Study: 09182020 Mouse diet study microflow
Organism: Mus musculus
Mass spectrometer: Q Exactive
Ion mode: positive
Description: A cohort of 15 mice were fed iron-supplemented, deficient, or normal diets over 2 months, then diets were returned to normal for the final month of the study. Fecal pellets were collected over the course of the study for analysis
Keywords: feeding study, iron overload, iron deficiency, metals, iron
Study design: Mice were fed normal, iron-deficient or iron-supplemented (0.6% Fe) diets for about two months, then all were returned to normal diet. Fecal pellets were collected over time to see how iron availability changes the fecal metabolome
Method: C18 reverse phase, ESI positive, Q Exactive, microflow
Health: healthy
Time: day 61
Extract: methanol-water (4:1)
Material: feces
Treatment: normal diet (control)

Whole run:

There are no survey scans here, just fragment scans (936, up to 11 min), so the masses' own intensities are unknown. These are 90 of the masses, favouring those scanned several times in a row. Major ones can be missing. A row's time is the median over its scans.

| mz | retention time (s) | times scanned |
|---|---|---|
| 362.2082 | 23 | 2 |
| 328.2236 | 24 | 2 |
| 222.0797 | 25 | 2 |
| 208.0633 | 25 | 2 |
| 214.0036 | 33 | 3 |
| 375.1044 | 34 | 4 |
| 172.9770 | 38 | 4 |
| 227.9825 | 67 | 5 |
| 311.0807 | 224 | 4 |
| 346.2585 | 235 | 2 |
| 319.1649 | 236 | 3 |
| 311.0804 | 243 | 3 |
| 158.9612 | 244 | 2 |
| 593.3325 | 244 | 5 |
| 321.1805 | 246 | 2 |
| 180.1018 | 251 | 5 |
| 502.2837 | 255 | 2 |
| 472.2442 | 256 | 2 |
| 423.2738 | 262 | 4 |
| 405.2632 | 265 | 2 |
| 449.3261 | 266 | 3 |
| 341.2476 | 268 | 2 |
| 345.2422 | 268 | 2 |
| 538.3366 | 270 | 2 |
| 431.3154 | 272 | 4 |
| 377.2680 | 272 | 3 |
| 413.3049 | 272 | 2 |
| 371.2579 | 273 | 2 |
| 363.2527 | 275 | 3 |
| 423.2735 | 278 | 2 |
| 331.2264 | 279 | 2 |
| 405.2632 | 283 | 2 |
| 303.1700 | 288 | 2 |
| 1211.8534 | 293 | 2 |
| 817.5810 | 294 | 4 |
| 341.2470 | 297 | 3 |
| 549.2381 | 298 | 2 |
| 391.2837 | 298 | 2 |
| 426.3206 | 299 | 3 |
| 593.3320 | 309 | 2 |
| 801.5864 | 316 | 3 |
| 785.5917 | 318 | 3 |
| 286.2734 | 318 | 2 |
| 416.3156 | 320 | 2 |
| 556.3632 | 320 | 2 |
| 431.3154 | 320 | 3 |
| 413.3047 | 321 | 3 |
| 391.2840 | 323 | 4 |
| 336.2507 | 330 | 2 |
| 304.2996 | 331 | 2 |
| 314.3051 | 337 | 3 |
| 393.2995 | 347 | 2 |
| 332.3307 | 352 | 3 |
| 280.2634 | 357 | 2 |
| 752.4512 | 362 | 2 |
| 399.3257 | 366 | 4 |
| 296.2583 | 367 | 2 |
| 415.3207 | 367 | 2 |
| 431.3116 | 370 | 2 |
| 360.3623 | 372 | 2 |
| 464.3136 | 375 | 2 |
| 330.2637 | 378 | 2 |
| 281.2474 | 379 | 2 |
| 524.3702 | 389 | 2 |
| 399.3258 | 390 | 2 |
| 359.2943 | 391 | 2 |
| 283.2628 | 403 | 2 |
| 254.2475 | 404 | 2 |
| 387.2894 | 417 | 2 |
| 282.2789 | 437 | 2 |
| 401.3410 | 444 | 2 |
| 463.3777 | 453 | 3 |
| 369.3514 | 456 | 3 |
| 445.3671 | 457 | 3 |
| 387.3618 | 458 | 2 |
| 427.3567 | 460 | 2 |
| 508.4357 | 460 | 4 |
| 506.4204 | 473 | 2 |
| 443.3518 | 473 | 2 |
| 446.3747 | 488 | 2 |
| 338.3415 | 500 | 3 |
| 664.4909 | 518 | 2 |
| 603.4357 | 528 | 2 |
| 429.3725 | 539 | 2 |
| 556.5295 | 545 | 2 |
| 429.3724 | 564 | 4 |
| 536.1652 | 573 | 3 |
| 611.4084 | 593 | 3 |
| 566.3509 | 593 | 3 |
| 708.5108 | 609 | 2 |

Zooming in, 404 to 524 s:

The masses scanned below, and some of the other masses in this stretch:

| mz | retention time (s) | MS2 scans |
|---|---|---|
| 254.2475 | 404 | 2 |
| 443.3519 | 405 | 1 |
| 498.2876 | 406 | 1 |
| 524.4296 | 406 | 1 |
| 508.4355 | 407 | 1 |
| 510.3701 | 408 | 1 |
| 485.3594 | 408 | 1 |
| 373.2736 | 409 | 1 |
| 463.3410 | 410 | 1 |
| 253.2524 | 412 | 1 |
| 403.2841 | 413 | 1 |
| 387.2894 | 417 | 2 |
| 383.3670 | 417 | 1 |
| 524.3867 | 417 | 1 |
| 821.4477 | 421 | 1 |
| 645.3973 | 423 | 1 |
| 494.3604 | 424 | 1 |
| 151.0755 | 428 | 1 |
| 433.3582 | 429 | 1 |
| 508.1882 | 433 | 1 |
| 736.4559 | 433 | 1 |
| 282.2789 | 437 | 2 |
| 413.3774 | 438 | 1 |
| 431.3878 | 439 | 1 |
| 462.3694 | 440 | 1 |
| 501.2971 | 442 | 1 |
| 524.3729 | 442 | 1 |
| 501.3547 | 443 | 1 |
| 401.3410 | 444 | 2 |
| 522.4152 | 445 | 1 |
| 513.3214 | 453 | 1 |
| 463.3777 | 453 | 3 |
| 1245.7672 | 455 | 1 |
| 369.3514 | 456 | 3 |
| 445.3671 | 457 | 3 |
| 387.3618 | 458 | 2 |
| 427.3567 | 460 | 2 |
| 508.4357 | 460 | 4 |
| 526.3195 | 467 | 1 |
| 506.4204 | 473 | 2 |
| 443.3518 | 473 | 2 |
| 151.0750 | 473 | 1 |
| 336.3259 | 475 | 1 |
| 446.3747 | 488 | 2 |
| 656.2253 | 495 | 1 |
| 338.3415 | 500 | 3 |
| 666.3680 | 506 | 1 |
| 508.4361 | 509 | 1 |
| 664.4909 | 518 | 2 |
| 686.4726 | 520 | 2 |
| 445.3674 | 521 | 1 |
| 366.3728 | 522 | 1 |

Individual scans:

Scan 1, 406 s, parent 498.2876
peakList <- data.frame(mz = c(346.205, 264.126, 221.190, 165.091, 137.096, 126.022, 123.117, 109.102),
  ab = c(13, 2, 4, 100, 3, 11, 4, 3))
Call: C26H44NO6S+; most likely C26H43NO6S as [M+H]+. No structure assigned. Confidence 0.85. Class: Prenol lipids.
Structure candidates for C26H43NO6S [M+H]+, most likely first:
Cc1c(C)c2c(c(C)c1O)CCC(C)(CCCC(C)CCCC(C)C(=O)NCCS(=O)(=O)O)O2 (in silico), p=16%
other, p=84%
Peak formulas, by exact mass:
m/z 346.205 C17H32NO4S+
m/z 165.091 C10H13O2+
m/z 126.022 C2H8NO3S+

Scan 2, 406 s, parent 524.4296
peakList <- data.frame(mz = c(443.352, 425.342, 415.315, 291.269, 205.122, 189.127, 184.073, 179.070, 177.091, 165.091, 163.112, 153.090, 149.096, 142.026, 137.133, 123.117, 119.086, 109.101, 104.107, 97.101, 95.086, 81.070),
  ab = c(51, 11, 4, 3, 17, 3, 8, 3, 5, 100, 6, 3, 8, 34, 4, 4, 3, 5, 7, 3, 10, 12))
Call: C31H58NO5+; most likely C31H54O5 as [M+NH4]+. No structure assigned. Confidence 0.85. Class: Prenol lipids.
Peak formulas, by exact mass:
m/z 443.352 C29H47O3+
m/z 425.342 C29H45O2+
m/z 205.122 C13H17O2+
m/z 177.091 C11H13O2+
m/z 165.091 C10H13O2+
m/z 163.112 C11H15O+
m/z 149.096 C10H13O+
m/z 142.026 C6H6O4+•
m/z 123.117 C9H15+
m/z 109.101 C8H13+
m/z 95.086 C7H11+
m/z 81.070 C6H9+

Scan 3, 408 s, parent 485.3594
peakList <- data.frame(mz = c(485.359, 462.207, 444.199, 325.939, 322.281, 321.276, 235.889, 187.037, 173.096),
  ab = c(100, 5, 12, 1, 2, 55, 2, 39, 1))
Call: Ranked ion formulas (unconfirmed): C29H50NaO4+, score 0.11. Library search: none.

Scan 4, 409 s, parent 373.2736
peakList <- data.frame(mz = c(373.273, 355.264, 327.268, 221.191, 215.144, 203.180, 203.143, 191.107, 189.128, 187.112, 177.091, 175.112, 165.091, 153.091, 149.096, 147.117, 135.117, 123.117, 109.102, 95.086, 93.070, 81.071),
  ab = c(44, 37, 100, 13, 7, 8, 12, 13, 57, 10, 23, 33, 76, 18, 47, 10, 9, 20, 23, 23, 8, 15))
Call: Ion formula C24H37O3+; adduct and structure open. Possibly formed in the source. Confidence 0.99.
Peak formulas, by exact mass:
m/z 373.273 C24H37O3+ (precursor)
m/z 355.264 C24H35O2+ loss of H2O
m/z 327.268 C23H35O+ loss of CH2O2
m/z 221.191 C15H25O+
m/z 215.144 C15H19O+
m/z 203.180 C15H23+
m/z 203.143 C14H19O+
m/z 191.107 C12H15O2+
m/z 189.128 C13H17O+
m/z 187.112 C13H15O+
m/z 177.091 C11H13O2+
m/z 175.112 C12H15O+
m/z 165.091 C10H13O2+
m/z 153.091 C9H13O2+
m/z 149.096 C10H13O+
m/z 147.117 C11H15+
m/z 135.117 C10H15+
m/z 123.117 C9H15+
m/z 109.102 C8H13+
m/z 95.086 C7H11+
m/z 93.070 C7H9+
m/z 81.071 C6H9+

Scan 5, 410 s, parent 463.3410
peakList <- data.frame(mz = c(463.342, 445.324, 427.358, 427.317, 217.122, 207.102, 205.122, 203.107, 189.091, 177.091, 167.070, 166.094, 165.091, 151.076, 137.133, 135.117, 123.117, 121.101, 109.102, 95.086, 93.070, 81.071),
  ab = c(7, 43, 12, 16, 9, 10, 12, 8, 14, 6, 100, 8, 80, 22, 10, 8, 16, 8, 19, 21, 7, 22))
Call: Ion formula C28H47O5+; adduct and structure open. Confidence 0.98.
Peak formulas, by exact mass:
m/z 463.342 C28H47O5+ (precursor)
m/z 217.122 C14H17O2+
m/z 207.102 C12H15O3+
m/z 205.122 C13H17O2+
m/z 203.107 C13H15O2+
m/z 189.091 C12H13O2+
m/z 177.091 C11H13O2+
m/z 167.070 C9H11O3+
m/z 165.091 C10H13O2+
m/z 151.076 C9H11O2+
m/z 137.133 C10H17+
m/z 135.117 C10H15+
m/z 123.117 C9H15+
m/z 109.102 C8H13+
m/z 95.086 C7H11+
m/z 93.070 C7H9+
m/z 81.071 C6H9+

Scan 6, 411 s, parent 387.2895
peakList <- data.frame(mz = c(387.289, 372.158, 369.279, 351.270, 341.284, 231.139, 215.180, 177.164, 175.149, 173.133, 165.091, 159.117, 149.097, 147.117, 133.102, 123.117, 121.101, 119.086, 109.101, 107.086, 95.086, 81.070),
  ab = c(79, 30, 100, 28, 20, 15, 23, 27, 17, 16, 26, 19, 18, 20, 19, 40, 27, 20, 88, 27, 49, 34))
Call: Level 3: related to the [M+H-2H2O]+ ion of a known compound, CC1CCC2(CO)C(C(=O)O)=CCCC2C1(C)CCC(CO)CCO, with +C5H8 (+68.0626 Da). Ion formula C25H39O3+. The formula is firmer than the structure.
Peak formulas, by exact mass:
m/z 387.289 C25H39O3+ (precursor)
m/z 369.279 C25H37O2+ loss of H2O
m/z 341.284 C24H37O+ loss of CH2O2
m/z 215.180 C16H23+
m/z 177.164 C13H21+
m/z 175.149 C13H19+
m/z 173.133 C13H17+
m/z 159.117 C12H15+
m/z 147.117 C11H15+
m/z 133.102 C10H13+
m/z 123.117 C9H15+
m/z 119.086 C9H11+
m/z 109.101 C8H13+
m/z 107.086 C8H11+
m/z 95.086 C7H11+
m/z 81.070 C6H9+

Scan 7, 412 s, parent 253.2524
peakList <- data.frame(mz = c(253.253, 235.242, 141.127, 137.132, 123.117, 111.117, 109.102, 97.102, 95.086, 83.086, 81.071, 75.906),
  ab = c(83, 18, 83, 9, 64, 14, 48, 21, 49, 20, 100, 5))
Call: C17H33O+; most likely C17H32O as [M+H]+. No structure assigned. Confidence 0.90.
Peak formulas, by exact mass:
m/z 253.253 C17H33O+ (precursor)
m/z 235.242 C17H31+ loss of H2O
m/z 141.127 C9H17O+
m/z 137.132 C10H17+
m/z 123.117 C9H15+
m/z 111.117 C8H15+
m/z 109.102 C8H13+
m/z 97.102 C7H13+
m/z 95.086 C7H11+
m/z 83.086 C6H11+
m/z 81.071 C6H9+

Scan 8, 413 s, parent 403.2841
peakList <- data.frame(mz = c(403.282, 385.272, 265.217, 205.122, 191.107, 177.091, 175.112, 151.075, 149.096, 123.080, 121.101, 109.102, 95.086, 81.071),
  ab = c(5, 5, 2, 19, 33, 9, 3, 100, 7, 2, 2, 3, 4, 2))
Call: Ion formula C25H39O4+; adduct and structure open. Confidence 1.00.
Peak formulas, by exact mass:
m/z 403.282 C25H39O4+ (precursor)
m/z 205.122 C13H17O2+
m/z 191.107 C12H15O2+
m/z 177.091 C11H13O2+
m/z 151.075 C9H11O2+
m/z 149.096 C10H13O+
m/z 95.086 C7H11+

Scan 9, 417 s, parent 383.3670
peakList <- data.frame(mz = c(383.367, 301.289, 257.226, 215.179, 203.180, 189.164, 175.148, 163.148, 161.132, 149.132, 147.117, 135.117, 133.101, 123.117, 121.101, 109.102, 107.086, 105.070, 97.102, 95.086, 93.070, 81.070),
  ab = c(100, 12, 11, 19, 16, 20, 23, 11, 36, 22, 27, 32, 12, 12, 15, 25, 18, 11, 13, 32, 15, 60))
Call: Ion formula C28H47+; adduct and structure open. Confidence 1.00. Class: Steroids and steroid derivatives.
Structure candidates, most likely first:
Campesterol, CC(C)C(C)CCC(C)C1CCC2C3CC=C4CC(O)CCC4(C)C3CCC12C as [M+H-H2O]+, p=26%
6alpha-hydroxycampestanol, CC(C)C(C)CCC(C)C1CCC2C3CC(O)C4CC(O)CCC4(C)C3CCC12C as [M+H-2H2O]+, p=4%
other, p=70%
Peak formulas, by exact mass:
m/z 383.367 C28H47+ (precursor)
m/z 301.289 C22H37+ loss of C6H10
m/z 257.226 C19H29+
m/z 215.179 C16H23+
m/z 203.180 C15H23+
m/z 189.164 C14H21+
m/z 175.148 C13H19+
m/z 163.148 C12H19+
m/z 161.132 C12H17+
m/z 149.132 C11H17+
m/z 147.117 C11H15+
m/z 135.117 C10H15+
m/z 133.101 C10H13+
m/z 123.117 C9H15+
m/z 109.102 C8H13+
m/z 107.086 C8H11+
m/z 105.070 C8H9+
m/z 97.102 C7H13+
m/z 95.086 C7H11+
m/z 93.070 C7H9+
m/z 81.070 C6H9+

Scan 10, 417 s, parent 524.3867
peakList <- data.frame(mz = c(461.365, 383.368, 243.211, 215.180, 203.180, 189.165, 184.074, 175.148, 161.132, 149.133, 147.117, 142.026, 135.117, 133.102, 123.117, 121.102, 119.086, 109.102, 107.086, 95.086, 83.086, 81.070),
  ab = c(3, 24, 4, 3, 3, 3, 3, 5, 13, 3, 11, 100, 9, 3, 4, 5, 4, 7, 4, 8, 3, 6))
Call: C30H55NO4P+; most likely C30H54NO4P as [M+H]+. No structure assigned. Confidence 0.82. Class: Steroids and steroid derivatives.
Structure candidates for C30H54NO4P [M+H]+, most likely first:
CC(C)C(C)CCC(C)C1CCC2C3CC=C4CC(OP(=O)(O)OCCN)CCC4(C)C3CCC12C (in silico), p=15%
other, p=85%
Peak formulas, by exact mass:
m/z 383.368 C28H47+
m/z 243.211 C18H27+
m/z 175.148 C13H19+
m/z 161.132 C12H17+
m/z 147.117 C11H15+
m/z 142.026 C2H9NO4P+
m/z 135.117 C10H15+
m/z 109.102 C8H13+
m/z 95.086 C7H11+
m/z 81.070 C6H9+

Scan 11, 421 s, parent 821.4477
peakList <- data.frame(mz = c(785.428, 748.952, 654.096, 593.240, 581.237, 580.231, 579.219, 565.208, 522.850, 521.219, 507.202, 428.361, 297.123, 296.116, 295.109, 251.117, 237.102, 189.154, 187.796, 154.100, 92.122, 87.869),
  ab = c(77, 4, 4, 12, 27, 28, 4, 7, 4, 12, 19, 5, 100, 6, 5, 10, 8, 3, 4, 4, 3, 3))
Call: C48H61N4O8+; most likely C48H60N4O8 as [M+H]+. No structure assigned. Confidence 0.88.
Peak formulas, by exact mass:
m/z 785.428 C48H57N4O6+ loss of 2 H2O
m/z 593.240 C34H33N4O6+
m/z 580.231 C33H32N4O6+•
m/z 565.208 C32H29N4O6+
m/z 297.123 C17H17N2O3+
m/z 295.109 C17H15N2O3+
m/z 237.102 C15H13N2O+

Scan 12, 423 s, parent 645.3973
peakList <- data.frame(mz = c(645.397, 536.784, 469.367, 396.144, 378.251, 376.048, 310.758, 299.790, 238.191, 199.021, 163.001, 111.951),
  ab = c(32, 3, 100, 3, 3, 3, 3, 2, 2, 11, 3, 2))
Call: Ion formula C35H58NaO9+; adduct and structure open. Confidence 0.98.
Peak formulas, by exact mass:
m/z 645.397 C35H58NaO9+ (precursor)
m/z 199.021 C6H8NaO6+

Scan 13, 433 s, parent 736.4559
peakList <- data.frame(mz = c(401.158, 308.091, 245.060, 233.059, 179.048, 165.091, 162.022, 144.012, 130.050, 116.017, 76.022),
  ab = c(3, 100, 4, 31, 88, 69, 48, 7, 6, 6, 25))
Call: Ion formula C39H66N3O8S+; adduct and structure open. Confidence 0.96.
Peak formulas, by exact mass:
m/z 308.091 C10H18N3O6S+
m/z 165.091 C10H13O2+
m/z 162.022 C5H8NO3S+
m/z 144.012 C5H6NO2S+
m/z 130.050 C5H8NO3+
m/z 116.017 C4H6NOS+
m/z 76.022 C2H6NS+

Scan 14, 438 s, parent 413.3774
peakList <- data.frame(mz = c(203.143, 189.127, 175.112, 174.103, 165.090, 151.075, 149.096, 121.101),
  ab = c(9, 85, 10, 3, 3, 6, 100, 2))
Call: Ion formula C29H49O+; adduct and structure open. Confidence 1.00. Class: Prenol lipids.
Peak formulas, by exact mass:
m/z 203.143 C14H19O+
m/z 189.127 C13H17O+
m/z 175.112 C12H15O+
m/z 149.096 C10H13O+

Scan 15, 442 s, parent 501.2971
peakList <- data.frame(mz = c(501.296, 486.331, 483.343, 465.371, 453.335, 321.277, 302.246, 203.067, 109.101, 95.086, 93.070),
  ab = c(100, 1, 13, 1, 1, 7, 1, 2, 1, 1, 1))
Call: Fragments with one fitting formula: 109.101 C8H13+, 95.086 C7H11+. No confident formula. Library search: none.

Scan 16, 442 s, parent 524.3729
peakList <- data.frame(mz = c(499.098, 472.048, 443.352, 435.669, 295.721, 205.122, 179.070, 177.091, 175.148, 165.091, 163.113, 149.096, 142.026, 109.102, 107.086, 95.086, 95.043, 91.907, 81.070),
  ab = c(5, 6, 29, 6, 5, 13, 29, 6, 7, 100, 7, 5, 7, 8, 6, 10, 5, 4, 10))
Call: Ranked ion formulas (unconfirmed): C33H50NO4+, score 0.77. Top candidate: [M+H]+ of C33H49NO4. Under C33H50NO4+: assigned ions: 443.352 C29H47O3+, 205.122 C13H17O2+, 179.070 C10H11O3+, 177.091 C11H13O2+, 175.148 C13H19+, 165.091 C10H13O2+, 163.113 C11H15O+, 149.096 C10H13O+, 109.102 C8H13+, 107.086 C8H11+, 95.086 C7H11+, 81.070 C6H9+. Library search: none.

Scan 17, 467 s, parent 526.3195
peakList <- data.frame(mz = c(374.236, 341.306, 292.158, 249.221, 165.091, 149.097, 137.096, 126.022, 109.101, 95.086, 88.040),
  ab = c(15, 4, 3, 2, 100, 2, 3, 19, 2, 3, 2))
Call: C28H48NO6S+; most likely C28H47NO6S as [M+H]+. No structure assigned. Confidence 0.88. Class: Prenol lipids.
Structure candidates for C28H47NO6S [M+H]+, most likely first:
Cc1c(C)c2c(c(C)c1O)CCC(C)(CCCC(C)CCCC(C)CCC(=O)NCCS(=O)(=O)O)O2 (in silico), p=17%
other, p=83%
Peak formulas, by exact mass:
m/z 374.236 C19H36NO4S+
m/z 341.306 C21H41O3+
m/z 165.091 C10H13O2+
m/z 126.022 C2H8NO3S+

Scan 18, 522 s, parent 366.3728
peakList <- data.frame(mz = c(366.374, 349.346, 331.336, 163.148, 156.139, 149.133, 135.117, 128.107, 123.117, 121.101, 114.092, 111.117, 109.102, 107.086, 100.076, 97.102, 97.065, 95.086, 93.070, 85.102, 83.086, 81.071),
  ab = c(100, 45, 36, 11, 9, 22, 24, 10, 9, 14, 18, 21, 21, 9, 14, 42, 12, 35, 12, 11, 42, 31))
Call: A weak lead: FA 24:1 amide, C24H47NO, [M+H]+. Confidence 0.53.
Peak formulas, by exact mass:
m/z 366.374 C24H48NO+ (precursor)
m/z 349.346 C24H45O+ loss of NH3
m/z 331.336 C24H43+ loss of H2O + NH3
m/z 163.148 C12H19+
m/z 156.139 C9H18NO+
m/z 149.133 C11H17+
m/z 135.117 C10H15+
m/z 128.107 C7H14NO+
m/z 123.117 C9H15+
m/z 114.092 C6H12NO+
m/z 111.117 C8H15+
m/z 109.102 C8H13+
m/z 107.086 C8H11+
m/z 100.076 C5H10NO+
m/z 97.102 C7H13+
m/z 97.065 C6H9O+
m/z 95.086 C7H11+
m/z 93.070 C7H9+
m/z 85.102 C6H13+
m/z 83.086 C6H11+
m/z 81.071 C6H9+

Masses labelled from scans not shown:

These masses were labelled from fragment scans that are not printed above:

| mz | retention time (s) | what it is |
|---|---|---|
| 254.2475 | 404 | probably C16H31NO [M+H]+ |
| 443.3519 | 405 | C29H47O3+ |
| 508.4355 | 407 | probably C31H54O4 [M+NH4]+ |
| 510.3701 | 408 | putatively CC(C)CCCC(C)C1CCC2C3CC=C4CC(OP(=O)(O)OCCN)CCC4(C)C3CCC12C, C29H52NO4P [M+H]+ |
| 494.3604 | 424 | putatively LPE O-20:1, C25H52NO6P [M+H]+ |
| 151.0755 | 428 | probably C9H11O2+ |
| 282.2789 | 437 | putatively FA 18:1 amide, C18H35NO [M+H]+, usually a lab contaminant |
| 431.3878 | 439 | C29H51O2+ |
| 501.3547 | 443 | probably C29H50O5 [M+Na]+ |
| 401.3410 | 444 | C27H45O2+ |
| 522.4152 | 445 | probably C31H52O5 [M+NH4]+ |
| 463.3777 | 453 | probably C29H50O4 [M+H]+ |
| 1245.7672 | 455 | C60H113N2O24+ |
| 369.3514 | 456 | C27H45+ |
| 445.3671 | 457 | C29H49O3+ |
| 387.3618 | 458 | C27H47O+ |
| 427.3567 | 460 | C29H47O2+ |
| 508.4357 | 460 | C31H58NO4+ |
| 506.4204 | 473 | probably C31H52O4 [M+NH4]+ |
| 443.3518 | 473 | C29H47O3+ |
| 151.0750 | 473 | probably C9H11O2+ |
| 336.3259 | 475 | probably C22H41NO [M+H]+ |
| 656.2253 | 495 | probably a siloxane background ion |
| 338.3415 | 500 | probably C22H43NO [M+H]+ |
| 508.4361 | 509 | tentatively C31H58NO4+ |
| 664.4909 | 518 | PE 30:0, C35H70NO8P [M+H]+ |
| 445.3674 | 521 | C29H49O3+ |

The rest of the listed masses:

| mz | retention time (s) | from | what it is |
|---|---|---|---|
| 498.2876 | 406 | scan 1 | probably C26H43NO6S [M+H]+ |
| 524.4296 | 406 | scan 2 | probably C31H54O5 [M+NH4]+ |
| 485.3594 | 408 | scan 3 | unlabelled |
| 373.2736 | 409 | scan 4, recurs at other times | C24H37O3+ (perhaps background, or a peak's tail) |
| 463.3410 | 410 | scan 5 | C28H47O5+ |
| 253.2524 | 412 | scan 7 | probably C17H32O [M+H]+ |
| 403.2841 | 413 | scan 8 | C25H39O4+ |
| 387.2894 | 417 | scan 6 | C25H39O3+ |
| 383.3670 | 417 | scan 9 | C28H47+ |
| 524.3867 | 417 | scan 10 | probably C30H54NO4P [M+H]+ |
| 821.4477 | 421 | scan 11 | probably C48H60N4O8 [M+H]+ |
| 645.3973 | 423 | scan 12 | C35H58NaO9+ |
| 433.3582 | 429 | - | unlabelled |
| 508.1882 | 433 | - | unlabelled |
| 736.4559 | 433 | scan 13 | C39H66N3O8S+ |
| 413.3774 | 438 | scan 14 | C29H49O+ |
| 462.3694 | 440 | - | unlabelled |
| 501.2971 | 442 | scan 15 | unlabelled |
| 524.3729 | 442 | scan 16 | unlabelled |
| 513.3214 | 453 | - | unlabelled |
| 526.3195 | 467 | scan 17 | probably C28H47NO6S [M+H]+ |
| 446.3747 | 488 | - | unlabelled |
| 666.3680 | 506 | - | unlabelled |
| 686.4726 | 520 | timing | probably [M+Na]+ of the molecule that gives 664.4909 (PE 30:0) |
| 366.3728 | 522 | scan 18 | tentatively FA 24:1 amide, C24H47NO [M+H]+, usually a lab contaminant |

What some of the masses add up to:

- At 518 s, 2 masses probably come from one molecule, PE 30:0 (C35H70NO8P): 664.4909 [M+H]+ and 686.4726 [M+Na]+.